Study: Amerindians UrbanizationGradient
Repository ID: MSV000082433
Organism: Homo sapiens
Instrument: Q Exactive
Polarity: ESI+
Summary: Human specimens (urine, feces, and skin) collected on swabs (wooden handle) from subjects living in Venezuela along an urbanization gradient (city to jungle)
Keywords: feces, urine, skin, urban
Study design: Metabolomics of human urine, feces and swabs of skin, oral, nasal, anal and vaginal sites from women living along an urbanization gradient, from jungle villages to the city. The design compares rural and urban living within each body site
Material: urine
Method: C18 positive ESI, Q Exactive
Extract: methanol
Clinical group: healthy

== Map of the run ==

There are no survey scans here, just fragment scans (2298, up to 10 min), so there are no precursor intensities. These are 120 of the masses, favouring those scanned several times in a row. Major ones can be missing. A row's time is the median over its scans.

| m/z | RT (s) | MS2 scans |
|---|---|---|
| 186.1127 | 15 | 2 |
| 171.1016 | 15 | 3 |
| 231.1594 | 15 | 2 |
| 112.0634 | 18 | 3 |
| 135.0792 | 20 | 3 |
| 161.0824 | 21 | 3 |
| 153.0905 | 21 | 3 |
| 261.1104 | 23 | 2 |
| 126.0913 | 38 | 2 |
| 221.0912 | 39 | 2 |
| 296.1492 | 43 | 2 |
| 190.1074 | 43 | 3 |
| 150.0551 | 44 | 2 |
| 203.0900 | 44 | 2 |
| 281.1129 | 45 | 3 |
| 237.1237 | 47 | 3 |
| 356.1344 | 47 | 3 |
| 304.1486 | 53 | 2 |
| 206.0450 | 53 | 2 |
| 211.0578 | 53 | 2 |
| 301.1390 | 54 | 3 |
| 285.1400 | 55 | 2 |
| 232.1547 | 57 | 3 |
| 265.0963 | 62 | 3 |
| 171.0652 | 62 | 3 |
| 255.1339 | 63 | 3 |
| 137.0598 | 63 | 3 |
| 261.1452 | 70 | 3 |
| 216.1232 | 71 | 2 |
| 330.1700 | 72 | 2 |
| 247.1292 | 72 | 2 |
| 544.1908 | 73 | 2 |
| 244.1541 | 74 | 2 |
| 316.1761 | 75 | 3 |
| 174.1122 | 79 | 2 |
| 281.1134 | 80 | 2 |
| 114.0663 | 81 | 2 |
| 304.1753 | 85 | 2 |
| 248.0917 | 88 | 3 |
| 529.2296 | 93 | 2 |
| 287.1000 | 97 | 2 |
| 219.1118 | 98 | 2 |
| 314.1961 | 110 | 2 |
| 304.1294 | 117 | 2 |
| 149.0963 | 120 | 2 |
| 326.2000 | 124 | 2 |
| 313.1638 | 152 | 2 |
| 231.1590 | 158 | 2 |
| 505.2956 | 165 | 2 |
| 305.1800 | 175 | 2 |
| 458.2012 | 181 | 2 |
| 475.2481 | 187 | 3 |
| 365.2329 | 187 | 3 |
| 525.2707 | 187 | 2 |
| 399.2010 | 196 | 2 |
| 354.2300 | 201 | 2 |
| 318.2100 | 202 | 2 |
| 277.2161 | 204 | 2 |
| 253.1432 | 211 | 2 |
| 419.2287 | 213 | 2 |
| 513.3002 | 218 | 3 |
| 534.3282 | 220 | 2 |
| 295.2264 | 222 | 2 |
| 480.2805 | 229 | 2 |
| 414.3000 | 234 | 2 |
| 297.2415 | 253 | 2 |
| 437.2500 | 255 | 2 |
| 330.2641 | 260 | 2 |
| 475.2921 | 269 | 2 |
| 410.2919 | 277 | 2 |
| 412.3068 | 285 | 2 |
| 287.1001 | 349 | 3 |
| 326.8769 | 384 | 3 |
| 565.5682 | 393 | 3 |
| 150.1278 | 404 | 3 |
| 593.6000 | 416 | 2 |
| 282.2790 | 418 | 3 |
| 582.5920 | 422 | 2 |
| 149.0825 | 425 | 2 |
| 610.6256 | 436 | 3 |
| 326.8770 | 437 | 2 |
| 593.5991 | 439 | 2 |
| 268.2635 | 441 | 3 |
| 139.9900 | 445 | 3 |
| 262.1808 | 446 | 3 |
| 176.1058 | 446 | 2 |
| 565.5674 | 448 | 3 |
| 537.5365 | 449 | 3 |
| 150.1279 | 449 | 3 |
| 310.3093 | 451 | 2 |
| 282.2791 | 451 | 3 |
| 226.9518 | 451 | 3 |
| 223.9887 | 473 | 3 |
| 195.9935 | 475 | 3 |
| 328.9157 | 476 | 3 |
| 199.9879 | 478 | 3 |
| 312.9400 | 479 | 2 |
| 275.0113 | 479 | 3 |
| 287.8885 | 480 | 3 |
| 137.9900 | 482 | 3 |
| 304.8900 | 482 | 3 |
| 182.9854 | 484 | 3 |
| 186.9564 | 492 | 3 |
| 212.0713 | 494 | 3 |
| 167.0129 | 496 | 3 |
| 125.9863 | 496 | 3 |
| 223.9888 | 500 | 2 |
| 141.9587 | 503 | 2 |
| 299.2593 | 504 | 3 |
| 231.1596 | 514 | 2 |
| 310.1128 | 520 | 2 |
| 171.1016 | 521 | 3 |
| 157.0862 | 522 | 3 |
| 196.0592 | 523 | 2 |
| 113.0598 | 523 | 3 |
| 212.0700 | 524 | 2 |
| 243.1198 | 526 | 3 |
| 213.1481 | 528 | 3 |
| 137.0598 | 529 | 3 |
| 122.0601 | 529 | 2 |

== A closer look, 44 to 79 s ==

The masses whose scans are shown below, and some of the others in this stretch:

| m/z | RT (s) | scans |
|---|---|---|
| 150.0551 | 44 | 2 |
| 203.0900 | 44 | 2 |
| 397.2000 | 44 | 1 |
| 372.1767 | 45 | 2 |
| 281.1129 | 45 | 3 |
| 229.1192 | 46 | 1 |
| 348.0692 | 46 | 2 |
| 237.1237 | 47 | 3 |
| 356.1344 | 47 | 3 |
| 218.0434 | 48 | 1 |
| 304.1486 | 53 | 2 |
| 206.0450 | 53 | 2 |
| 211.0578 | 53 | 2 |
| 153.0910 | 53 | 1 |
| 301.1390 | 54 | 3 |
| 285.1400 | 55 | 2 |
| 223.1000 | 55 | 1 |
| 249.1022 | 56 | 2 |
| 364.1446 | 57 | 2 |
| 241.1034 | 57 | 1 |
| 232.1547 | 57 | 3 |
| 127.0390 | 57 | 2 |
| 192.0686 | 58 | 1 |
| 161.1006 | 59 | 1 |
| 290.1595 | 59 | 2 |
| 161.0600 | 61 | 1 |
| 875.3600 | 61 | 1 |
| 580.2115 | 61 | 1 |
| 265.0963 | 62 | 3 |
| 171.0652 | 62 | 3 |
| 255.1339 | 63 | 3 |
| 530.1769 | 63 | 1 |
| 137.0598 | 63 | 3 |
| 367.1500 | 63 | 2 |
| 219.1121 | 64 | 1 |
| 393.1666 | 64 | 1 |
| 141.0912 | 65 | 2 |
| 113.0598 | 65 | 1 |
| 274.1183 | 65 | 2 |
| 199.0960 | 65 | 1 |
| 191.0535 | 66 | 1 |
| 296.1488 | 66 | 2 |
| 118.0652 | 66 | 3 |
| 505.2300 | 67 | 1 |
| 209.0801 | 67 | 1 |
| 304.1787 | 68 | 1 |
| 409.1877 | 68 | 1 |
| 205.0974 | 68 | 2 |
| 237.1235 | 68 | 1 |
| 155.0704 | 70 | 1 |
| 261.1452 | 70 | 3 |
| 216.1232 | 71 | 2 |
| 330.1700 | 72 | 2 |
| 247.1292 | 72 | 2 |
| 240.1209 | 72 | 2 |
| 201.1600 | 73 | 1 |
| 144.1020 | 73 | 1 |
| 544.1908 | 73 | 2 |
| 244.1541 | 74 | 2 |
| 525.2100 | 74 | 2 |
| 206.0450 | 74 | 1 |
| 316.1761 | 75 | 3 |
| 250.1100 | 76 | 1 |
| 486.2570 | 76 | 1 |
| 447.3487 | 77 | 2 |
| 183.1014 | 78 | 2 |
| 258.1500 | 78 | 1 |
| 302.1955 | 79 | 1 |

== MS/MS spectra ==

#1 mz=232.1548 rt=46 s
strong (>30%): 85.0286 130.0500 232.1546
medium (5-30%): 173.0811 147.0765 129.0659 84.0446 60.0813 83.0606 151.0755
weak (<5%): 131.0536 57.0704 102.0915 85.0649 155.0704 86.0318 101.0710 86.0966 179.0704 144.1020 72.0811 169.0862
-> Fragments are those of a acylcarnitine. Mass fits CAR 4:0, C11H21NO4, as [M+H]+.
Peak assignments: 57.0704: C4H9+ | 60.0813: C3H10N+ | 84.0446: C4H6NO+ | 85.0286: C4H5O2+ | 130.0500: C5H8NO3+ | 151.0755: C9H11O2+ | 173.0811: C8H13O4+ (loss of C3H9N) | 232.1546: C11H22NO4+ precursor

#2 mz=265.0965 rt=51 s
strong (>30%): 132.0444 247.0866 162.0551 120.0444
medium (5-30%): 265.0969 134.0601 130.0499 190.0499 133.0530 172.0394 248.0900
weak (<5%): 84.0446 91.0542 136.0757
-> Likely formula C16H12N2O2 ([M+H]+, ion C16H13N2O2+).
Chance of each structure for C16H12N2O2 [M+H]+: 2-(3-oxo-1,2-dihydroindol-2-yl)-1,2-dihydroindol-3-one, O=C1c2ccccc2NC1C1Nc2ccccc2C1=O (0.11) | 1-(3-oxo-1,2-dihydroindol-2-yl)-2H-indol-3-one, O=C1CN(C2Nc3ccccc3C2=O)c2ccccc21 (0.03) | none of these (0.86)
Peak assignments: 120.0444: C7H6NO+ | 132.0444: C8H6NO+ | 134.0601: C8H8NO+ | 162.0551: C9H8NO2+ | 172.0394: C10H6NO2+ (loss of C6H7N) | 247.0866: C16H11N2O+ (loss of H2O) | 265.0969: C16H13N2O2+ precursor

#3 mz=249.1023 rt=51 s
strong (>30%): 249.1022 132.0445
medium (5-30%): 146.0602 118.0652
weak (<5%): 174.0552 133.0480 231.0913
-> Likely formula C16H12N2O ([M+H]+, ion C16H13N2O+). Likely class: Indoles and derivatives.
Chance of each structure for C16H12N2O [M+H]+: 2-(1H-indol-3-yl)-1,2-dihydroindol-3-one, O=C1c2ccccc2NC1c1c[nH]c2ccccc12 (0.33) | 3-(1H-indol-3-yl)-1,3-dihydroindol-2-one, OC1=Nc2ccccc2C1c1c[nH]c2ccccc12 (in silico) (0.04) | 2-(1H-indol-3-ylmethylideneamino)benzaldehyde, O=Cc1ccccc1N=Cc1c[nH]c2ccccc12 (0.04) | none of these (0.59)
Peak assignments: 118.0652: C8H8N+ | 132.0445: C8H6NO+ | 146.0602: C9H8NO+ | 249.1022: C16H13N2O+ precursor

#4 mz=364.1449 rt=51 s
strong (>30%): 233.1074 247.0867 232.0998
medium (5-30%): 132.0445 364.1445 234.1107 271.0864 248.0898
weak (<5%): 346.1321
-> Likely formula C24H17N3O ([M+H]+, ion C24H18N3O+). Likely class: Indoles and derivatives.
Peak assignments: 132.0445: C8H6NO+ | 232.0998: C16H12N2+• | 233.1074: C16H13N2+ | 247.0867: C16H11N2O+ | 271.0864: C18H11N2O+ (loss of C6H7N) | 364.1445: C24H18N3O+ precursor

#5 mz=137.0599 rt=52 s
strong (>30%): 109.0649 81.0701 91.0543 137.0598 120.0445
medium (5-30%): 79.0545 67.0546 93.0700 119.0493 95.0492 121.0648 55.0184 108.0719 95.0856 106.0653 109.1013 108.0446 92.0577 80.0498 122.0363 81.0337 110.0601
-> Ion formula C8H9O2+; adduct and structure open.
Peak assignments: 55.0184: C3H3O+ (loss of C5H6O) | 67.0546: C5H7+ (loss of C3H2O2) | 79.0545: C6H7+ (loss of C2H2O2) | 81.0337: C5H5O+ (loss of C3H4O) | 81.0701: C6H9+ (loss of C2O2) | 91.0543: C7H7+ (loss of CH2O2) | 93.0700: C7H9+ (loss of CO2) | 95.0492: C6H7O+ (loss of C2H2O) | 109.0649: C7H9O+ (loss of CO) | 119.0493: C8H7O+ (loss of H2O) | 137.0598: C8H9O2+ precursor

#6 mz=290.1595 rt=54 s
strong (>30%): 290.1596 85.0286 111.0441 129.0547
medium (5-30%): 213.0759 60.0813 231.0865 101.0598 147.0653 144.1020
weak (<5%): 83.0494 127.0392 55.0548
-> C13H23NO6, seen as [M+H]+: CAR 6:1;O2.
Peak assignments: 55.0548: C4H7+ | 60.0813: C3H10N+ | 83.0494: C5H7O+ | 85.0286: C4H5O2+ | 101.0598: C5H9O2+ | 111.0441: C6H7O2+ | 129.0547: C6H9O3+ | 144.1020: C7H14NO2+ | 213.0759: C10H13O5+ | 231.0865: C10H15O6+ (loss of C3H9N) | 290.1596: C13H24NO6+ precursor

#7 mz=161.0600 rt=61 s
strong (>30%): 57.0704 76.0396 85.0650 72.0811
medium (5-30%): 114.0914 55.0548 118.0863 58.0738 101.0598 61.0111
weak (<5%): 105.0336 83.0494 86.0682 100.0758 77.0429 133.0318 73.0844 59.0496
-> Low-mass fragments fit 85.0650 C5H9O+, 72.0811 C4H10N+, 55.0548 C4H7+. Formula: undetermined. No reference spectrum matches.

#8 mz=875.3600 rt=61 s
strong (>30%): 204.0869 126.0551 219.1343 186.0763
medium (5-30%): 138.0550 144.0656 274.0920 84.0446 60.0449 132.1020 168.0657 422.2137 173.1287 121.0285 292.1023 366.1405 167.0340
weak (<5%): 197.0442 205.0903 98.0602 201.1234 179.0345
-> Ion formula probably C34H59N4O22+.
Peak assignments: 60.0449: C2H6NO+ | 84.0446: C4H6NO+ | 121.0285: C7H5O2+ | 126.0551: C6H8NO2+ | 132.1020: C6H14NO2+ | 138.0550: C7H8NO2+ | 144.0656: C6H10NO3+ | 167.0340: C8H7O4+ | 168.0657: C8H10NO3+ | 173.1287: C8H17N2O2+ | 186.0763: C8H12NO4+ | 204.0869: C8H14NO5+ | 219.1343: C9H19N2O4+ | 274.0920: C11H16NO7+ | 292.1023: C11H18NO8+ | 366.1405: C14H24NO10+

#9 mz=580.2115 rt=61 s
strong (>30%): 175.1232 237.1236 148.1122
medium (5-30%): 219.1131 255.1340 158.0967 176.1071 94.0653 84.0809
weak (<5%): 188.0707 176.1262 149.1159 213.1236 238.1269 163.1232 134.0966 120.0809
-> Low-mass fragments fit 158.0967 C11H12N+, 148.1122 C10H14N+, 94.0653 C6H8N+, 84.0809 C5H10N+. Formula: undetermined. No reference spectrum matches.

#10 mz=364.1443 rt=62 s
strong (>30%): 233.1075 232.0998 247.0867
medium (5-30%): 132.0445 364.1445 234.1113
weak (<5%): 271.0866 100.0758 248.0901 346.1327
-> Likely formula C24H17N3O ([M+H]+, ion C24H18N3O+). Likely class: Indoles and derivatives.
Peak assignments: 132.0445: C8H6NO+ | 232.0998: C16H12N2+• | 233.1075: C16H13N2+ | 247.0867: C16H11N2O+ | 364.1445: C24H18N3O+ precursor

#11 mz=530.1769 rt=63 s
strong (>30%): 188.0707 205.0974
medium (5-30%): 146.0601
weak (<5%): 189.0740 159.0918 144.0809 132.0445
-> Candidate ion formulas, none certain: C25H28N3O10+ 0.09. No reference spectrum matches.

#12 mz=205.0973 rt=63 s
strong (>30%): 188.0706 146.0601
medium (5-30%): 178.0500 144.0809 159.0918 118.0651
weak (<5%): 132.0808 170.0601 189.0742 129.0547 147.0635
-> [M+H]+, C11H12N2O2, NC(Cc1c[nH]c2ccccc12)C(=O)O, Tryptophan [level 2] Alternative with the same formula: O=C(O)CNCc1c[nH]c2ccccc12.
Peak assignments: 118.0651: C8H8N+ (loss of C3H5NO2) | 132.0808: C9H10N+ (loss of C2H3NO2) | 144.0809: C10H10N+ (loss of CH3NO2) | 146.0601: C9H8NO+ (loss of C2H5NO) | 159.0918: C10H11N2+ (loss of CH2O2) | 170.0601: C11H8NO+ (loss of H2O + NH3) | 188.0706: C11H10NO2+ (loss of NH3)

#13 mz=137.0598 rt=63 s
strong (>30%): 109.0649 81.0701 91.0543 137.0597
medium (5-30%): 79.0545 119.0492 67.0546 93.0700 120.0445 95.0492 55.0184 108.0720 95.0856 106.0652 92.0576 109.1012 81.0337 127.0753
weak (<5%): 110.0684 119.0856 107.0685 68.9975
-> Ion formula C8H9O2+; adduct and structure open.
Peak assignments: 55.0184: C3H3O+ (loss of C5H6O) | 67.0546: C5H7+ (loss of C3H2O2) | 79.0545: C6H7+ (loss of C2H2O2) | 81.0337: C5H5O+ (loss of C3H4O) | 81.0701: C6H9+ (loss of C2O2) | 91.0543: C7H7+ (loss of CH2O2) | 93.0700: C7H9+ (loss of CO2) | 95.0492: C6H7O+ (loss of C2H2O) | 109.0649: C7H9O+ (loss of CO) | 119.0492: C8H7O+ (loss of H2O) | 137.0597: C8H9O2+ precursor

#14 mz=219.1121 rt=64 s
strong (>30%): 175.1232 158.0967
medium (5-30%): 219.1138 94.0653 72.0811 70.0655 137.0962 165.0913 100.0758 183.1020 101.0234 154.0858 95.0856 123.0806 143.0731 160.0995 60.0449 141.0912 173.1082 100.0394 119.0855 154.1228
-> Ion formula C12H15N2O2+; adduct and structure open.
Peak assignments: 60.0449: C2H6NO+ | 70.0655: C4H8N+ | 72.0811: C4H10N+ | 94.0653: C6H8N+ | 95.0856: C7H11+ | 100.0394: C4H6NO2+ | 100.0758: C5H10NO+ | 119.0855: C9H11+ | 123.0806: C8H11O+ (loss of C4H4N2O) | 137.0962: C9H13O+ (loss of C3H2N2O) | 141.0912: C8H13O2+ (loss of C4H2N2) | 154.0858: C8H12NO2+ (loss of C4H3N) | 158.0967: C11H12N+ (loss of CH3NO2) | 165.0913: C10H13O2+ (loss of C2H2N2) | 173.1082: C11H13N2+ (loss of CH2O2) | 175.1232: C11H15N2+ (loss of CO2) | 219.1138: C12H15N2O2+ precursor

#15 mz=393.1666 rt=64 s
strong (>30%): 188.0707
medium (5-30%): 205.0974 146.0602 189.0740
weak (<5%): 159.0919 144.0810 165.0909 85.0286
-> Formula: undetermined. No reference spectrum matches.

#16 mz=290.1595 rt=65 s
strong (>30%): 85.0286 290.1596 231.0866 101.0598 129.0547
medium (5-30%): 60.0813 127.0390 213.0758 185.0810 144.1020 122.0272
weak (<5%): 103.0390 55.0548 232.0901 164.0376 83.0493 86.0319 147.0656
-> Tentatively the lipid CAR 6:1;O2 (C13H23NO6, [M+H]+).
Peak assignments: 60.0813: C3H10N+ | 85.0286: C4H5O2+ | 101.0598: C5H9O2+ | 103.0390: C4H7O3+ | 127.0390: C6H7O3+ | 129.0547: C6H9O3+ | 144.1020: C7H14NO2+ | 185.0810: C9H13O4+ | 213.0758: C10H13O5+ | 231.0866: C10H15O6+ (loss of C3H9N) | 290.1596: C13H24NO6+ precursor

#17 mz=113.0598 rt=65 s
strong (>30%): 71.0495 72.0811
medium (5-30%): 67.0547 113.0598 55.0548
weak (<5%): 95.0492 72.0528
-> Likely formula C6H8O2 ([M+H]+, ion C6H9O2+).
Peak assignments: 55.0548: C4H7+ (loss of C2H2O2) | 67.0547: C5H7+ (loss of CH2O2) | 71.0495: C4H7O+ (loss of C2H2O) | 95.0492: C6H7O+ (loss of H2O) | 113.0598: C6H9O2+ precursor

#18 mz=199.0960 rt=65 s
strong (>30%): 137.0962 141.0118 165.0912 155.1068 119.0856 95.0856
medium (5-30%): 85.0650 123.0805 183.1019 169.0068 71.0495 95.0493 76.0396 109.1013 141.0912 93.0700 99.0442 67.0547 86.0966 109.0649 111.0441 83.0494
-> Precursor loses CO2 to 155.1068, C5H8O4 to 67.0547. Low-mass fragments fit 119.0856 C9H11+, 109.1013 C8H13+, 95.0856 C7H11+, 93.0700 C7H9+, 85.0650 C5H9O+, 83.0494 C5H7O+, 76.0396 C2H6NO2+, 71.0495 C4H7O+, 67.0547 C5H7+. Formula: undetermined. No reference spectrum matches.

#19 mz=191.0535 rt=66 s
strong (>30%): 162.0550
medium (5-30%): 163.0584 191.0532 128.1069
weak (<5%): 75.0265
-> [M+H]+ of C10H7NO3, probably Kynurenic acid, O=C(O)c1cc(=O)c2ccccc2[nH]1. What was isolated is the M+1 isotope of that ion.

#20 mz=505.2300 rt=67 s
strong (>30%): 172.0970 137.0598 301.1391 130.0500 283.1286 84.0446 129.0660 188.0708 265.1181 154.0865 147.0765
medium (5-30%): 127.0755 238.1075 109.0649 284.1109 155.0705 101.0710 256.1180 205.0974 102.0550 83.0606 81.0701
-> Likely formula C24H32N4O8 ([M+H]+, ion C24H33N4O8+). Likely class: Carboxylic acids and derivatives.
Peak assignments: 81.0701: C6H9+ | 83.0606: C4H7N2+ | 84.0446: C4H6NO+ | 101.0710: C4H9N2O+ | 102.0550: C4H8NO2+ | 109.0649: C7H9O+ | 127.0755: C7H11O2+ | 129.0660: C5H9N2O2+ | 130.0500: C5H8NO3+ | 137.0598: C8H9O2+ | 147.0765: C5H11N2O3+ | 154.0865: C8H12NO2+ | 155.0705: C8H11O3+ | 172.0970: C8H14NO3+ | 188.0708: C11H10NO2+ | 205.0974: C11H13N2O2+ | 238.1075: C12H16NO4+ | 256.1180: C12H18NO5+ | 265.1181: C13H17N2O4+ | 283.1286: C13H19N2O5+ | 284.1109: C11H16N4O5+• | 301.1391: C13H21N2O6+

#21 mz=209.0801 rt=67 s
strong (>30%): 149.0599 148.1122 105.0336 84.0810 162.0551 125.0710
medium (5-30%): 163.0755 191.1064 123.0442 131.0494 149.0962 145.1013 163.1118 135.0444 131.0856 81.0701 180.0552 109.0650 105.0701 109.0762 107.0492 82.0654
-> Precursor loses CH2O2 to 163.0755, C2H4O2 to 149.0599. Low-mass fragments fit 131.0856 C10H11+, 109.0650 C7H9O+, 105.0701 C8H9+, 81.0701 C6H9+. Formula: undetermined. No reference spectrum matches.

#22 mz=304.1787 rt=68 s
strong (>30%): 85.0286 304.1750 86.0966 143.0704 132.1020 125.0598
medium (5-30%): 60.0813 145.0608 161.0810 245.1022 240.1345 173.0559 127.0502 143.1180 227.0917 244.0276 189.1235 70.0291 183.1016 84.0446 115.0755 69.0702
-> Low-mass fragments fit 127.0502 C5H7N2O2+, 86.0966 C5H12N+, 85.0286 C4H5O2+, 84.0446 C4H6NO+, 70.0291 C3H4NO+, 69.0702 C5H9+, 60.0813 C3H10N+. Often a marker: 86.0966 (leucine or isoleucine immonium), 85.0286 (the acylcarnitine marker); isomers are possible. Formula: undetermined. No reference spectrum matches.

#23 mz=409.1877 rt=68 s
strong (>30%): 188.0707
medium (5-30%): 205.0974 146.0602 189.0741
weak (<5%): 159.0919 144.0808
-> Elutes with scan 12, and together they fit one molecule, C11H12N2O2, as [M+H]+ there and [2M+H]+ here. The ion is then C22H25N4O4+.
Peak assignments: 146.0602: C9H8NO+ | 188.0707: C11H10NO2+ | 205.0974: C11H13N2O2+

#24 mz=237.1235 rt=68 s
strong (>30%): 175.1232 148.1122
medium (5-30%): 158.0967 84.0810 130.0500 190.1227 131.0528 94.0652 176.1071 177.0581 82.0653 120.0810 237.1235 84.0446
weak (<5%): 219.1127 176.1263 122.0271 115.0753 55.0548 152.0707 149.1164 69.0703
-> Ion formula C12H17N2O3+; adduct and structure open.
Chance of each structure for C12H18N2O4 [M+H-H2O]+: pyrraline, NC(CCCCn1c(C=O)ccc1CO)C(=O)O (0.25) | none of these (0.75)
Peak assignments: 82.0653: C5H8N+ | 84.0446: C4H6NO+ | 84.0810: C5H10N+ | 94.0652: C6H8N+ | 115.0753: C6H11O2+ | 120.0810: C8H10N+ | 130.0500: C5H8NO3+ | 148.1122: C10H14N+ (loss of C2H3NO3) | 158.0967: C11H12N+ (loss of CH5NO3) | 175.1232: C11H15N2+ (loss of CH2O3) | 176.1071: C11H14NO+ (loss of CH3NO2) | 219.1127: C12H15N2O2+ (loss of H2O) | 237.1235: C12H17N2O3+ precursor

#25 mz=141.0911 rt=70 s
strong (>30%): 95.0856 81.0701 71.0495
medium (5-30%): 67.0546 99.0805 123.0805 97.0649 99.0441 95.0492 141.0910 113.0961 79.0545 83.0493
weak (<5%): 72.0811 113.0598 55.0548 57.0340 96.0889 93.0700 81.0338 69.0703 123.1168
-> Ion formula C8H13O2+; adduct and structure open.
Peak assignments: 55.0548: C4H7+ (loss of C4H6O2) | 57.0340: C3H5O+ (loss of C5H8O) | 67.0546: C5H7+ (loss of C3H6O2) | 71.0495: C4H7O+ (loss of C4H6O) | 79.0545: C6H7+ (loss of C2H6O2) | 81.0701: C6H9+ (loss of C2H4O2) | 83.0493: C5H7O+ (loss of C3H6O) | 93.0700: C7H9+ (loss of CH4O2) | 95.0492: C6H7O+ (loss of C2H6O) | 95.0856: C7H11+ (loss of CH2O2) | 97.0649: C6H9O+ (loss of C2H4O) | 99.0441: C5H7O2+ (loss of C3H6) | 99.0805: C6H11O+ (loss of C2H2O) | 113.0598: C6H9O2+ (loss of C2H4) | 113.0961: C7H13O+ (loss of CO) | 123.0805: C8H11O+ (loss of H2O) | 141.0910: C8H13O2+ precursor

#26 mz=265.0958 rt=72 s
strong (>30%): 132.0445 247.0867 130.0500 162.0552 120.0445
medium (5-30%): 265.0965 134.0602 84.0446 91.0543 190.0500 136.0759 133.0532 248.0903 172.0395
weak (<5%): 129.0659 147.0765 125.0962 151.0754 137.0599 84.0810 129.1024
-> Likely formula C16H12N2O2 ([M+H]+, ion C16H13N2O2+).
Chance of each structure for C16H12N2O2 [M+H]+: 2-(3-oxo-1,2-dihydroindol-2-yl)-1,2-dihydroindol-3-one, O=C1c2ccccc2NC1C1Nc2ccccc2C1=O (0.11) | 1-(3-oxo-1,2-dihydroindol-2-yl)-2H-indol-3-one, O=C1CN(C2Nc3ccccc3C2=O)c2ccccc21 (0.03) | none of these (0.86)
Peak assignments: 84.0446: C4H6NO+ | 91.0543: C7H7+ | 120.0445: C7H6NO+ | 132.0445: C8H6NO+ | 134.0602: C8H8NO+ | 162.0552: C9H8NO2+ | 172.0395: C10H6NO2+ (loss of C6H7N) | 247.0867: C16H11N2O+ (loss of H2O) | 265.0965: C16H13N2O2+ precursor

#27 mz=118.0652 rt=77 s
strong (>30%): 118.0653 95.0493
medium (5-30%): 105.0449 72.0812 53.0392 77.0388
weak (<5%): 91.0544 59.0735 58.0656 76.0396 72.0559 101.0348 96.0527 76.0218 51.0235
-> Ion formula probably C8H8N+.

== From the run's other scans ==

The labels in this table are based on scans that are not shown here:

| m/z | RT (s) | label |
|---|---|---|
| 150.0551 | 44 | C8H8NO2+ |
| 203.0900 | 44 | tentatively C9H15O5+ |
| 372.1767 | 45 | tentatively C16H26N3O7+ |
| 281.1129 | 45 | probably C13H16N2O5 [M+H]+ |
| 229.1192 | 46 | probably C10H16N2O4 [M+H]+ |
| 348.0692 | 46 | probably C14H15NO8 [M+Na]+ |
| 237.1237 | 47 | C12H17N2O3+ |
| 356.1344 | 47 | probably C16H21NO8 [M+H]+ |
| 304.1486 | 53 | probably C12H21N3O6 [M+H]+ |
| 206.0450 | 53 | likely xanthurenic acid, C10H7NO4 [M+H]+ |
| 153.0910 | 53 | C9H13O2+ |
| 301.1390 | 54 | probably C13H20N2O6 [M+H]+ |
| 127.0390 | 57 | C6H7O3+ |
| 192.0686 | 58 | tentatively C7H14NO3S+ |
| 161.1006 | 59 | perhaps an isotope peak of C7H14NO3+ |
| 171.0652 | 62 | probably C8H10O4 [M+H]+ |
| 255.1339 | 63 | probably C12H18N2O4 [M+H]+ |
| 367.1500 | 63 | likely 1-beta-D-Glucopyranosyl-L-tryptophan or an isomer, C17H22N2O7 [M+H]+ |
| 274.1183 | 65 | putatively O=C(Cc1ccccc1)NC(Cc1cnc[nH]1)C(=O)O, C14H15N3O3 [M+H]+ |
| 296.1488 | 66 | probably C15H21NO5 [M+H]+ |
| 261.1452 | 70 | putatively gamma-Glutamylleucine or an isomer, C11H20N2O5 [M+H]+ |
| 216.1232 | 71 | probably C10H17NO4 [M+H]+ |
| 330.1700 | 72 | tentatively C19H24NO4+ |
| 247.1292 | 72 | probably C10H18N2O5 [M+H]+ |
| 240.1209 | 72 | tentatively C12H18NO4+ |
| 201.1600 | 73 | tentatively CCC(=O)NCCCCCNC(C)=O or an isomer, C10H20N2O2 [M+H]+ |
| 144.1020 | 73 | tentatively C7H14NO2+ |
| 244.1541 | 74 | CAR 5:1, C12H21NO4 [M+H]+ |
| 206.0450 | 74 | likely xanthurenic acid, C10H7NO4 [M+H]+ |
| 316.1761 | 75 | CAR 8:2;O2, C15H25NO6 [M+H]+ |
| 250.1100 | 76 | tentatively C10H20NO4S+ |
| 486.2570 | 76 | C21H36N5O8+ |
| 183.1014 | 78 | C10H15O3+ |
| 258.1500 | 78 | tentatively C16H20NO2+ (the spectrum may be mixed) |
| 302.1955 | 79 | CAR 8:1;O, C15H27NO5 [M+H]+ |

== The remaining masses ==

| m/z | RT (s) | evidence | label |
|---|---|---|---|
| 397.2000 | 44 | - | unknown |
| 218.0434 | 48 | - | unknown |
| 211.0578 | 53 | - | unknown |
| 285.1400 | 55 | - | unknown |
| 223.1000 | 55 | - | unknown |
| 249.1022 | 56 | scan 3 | probably C16H12N2O [M+H]+ |
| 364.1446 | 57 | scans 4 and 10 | probably C24H17N3O [M+H]+ |
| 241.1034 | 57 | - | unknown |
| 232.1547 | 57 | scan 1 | CAR 4:0, C11H21NO4 [M+H]+ |
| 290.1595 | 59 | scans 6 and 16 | putatively CAR 6:1;O2, C13H23NO6 [M+H]+ |
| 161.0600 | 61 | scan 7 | unknown |
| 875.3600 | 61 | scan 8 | tentatively C34H59N4O22+ |
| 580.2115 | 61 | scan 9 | unknown |
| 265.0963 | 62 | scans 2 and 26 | probably C16H12N2O2 [M+H]+ |
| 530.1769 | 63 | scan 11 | unknown |
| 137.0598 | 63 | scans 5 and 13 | C8H9O2+ |
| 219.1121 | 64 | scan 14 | C12H15N2O2+ |
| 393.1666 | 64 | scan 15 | unknown |
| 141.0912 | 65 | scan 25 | C8H13O2+ |
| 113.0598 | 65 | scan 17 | probably C6H8O2 [M+H]+ |
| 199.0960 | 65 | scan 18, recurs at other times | unknown (perhaps background, or a peak's tail) |
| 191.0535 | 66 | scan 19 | perhaps an isotope peak of C10H8NO3+ |
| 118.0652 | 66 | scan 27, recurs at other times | tentatively C8H8N+ (perhaps background, or a peak's tail) |
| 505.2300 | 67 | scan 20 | probably C24H32N4O8 [M+H]+ |
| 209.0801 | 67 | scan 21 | unknown |
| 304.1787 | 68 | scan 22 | unknown |
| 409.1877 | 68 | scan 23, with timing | probably [2M+H]+ of the molecule that gives 205.0974 (putatively Tryptophan or an isomer) |
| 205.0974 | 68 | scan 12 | putatively Tryptophan or an isomer, C11H12N2O2 [M+H]+ |
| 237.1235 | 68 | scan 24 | C12H17N2O3+ |
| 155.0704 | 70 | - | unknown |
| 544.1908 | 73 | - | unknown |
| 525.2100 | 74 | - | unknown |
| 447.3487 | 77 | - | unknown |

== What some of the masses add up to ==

- At 68 s, 2 masses probably come from one molecule, putatively Tryptophan or an isomer (C11H12N2O2): 205.0974 [M+H]+ and 409.1877 [2M+H]+.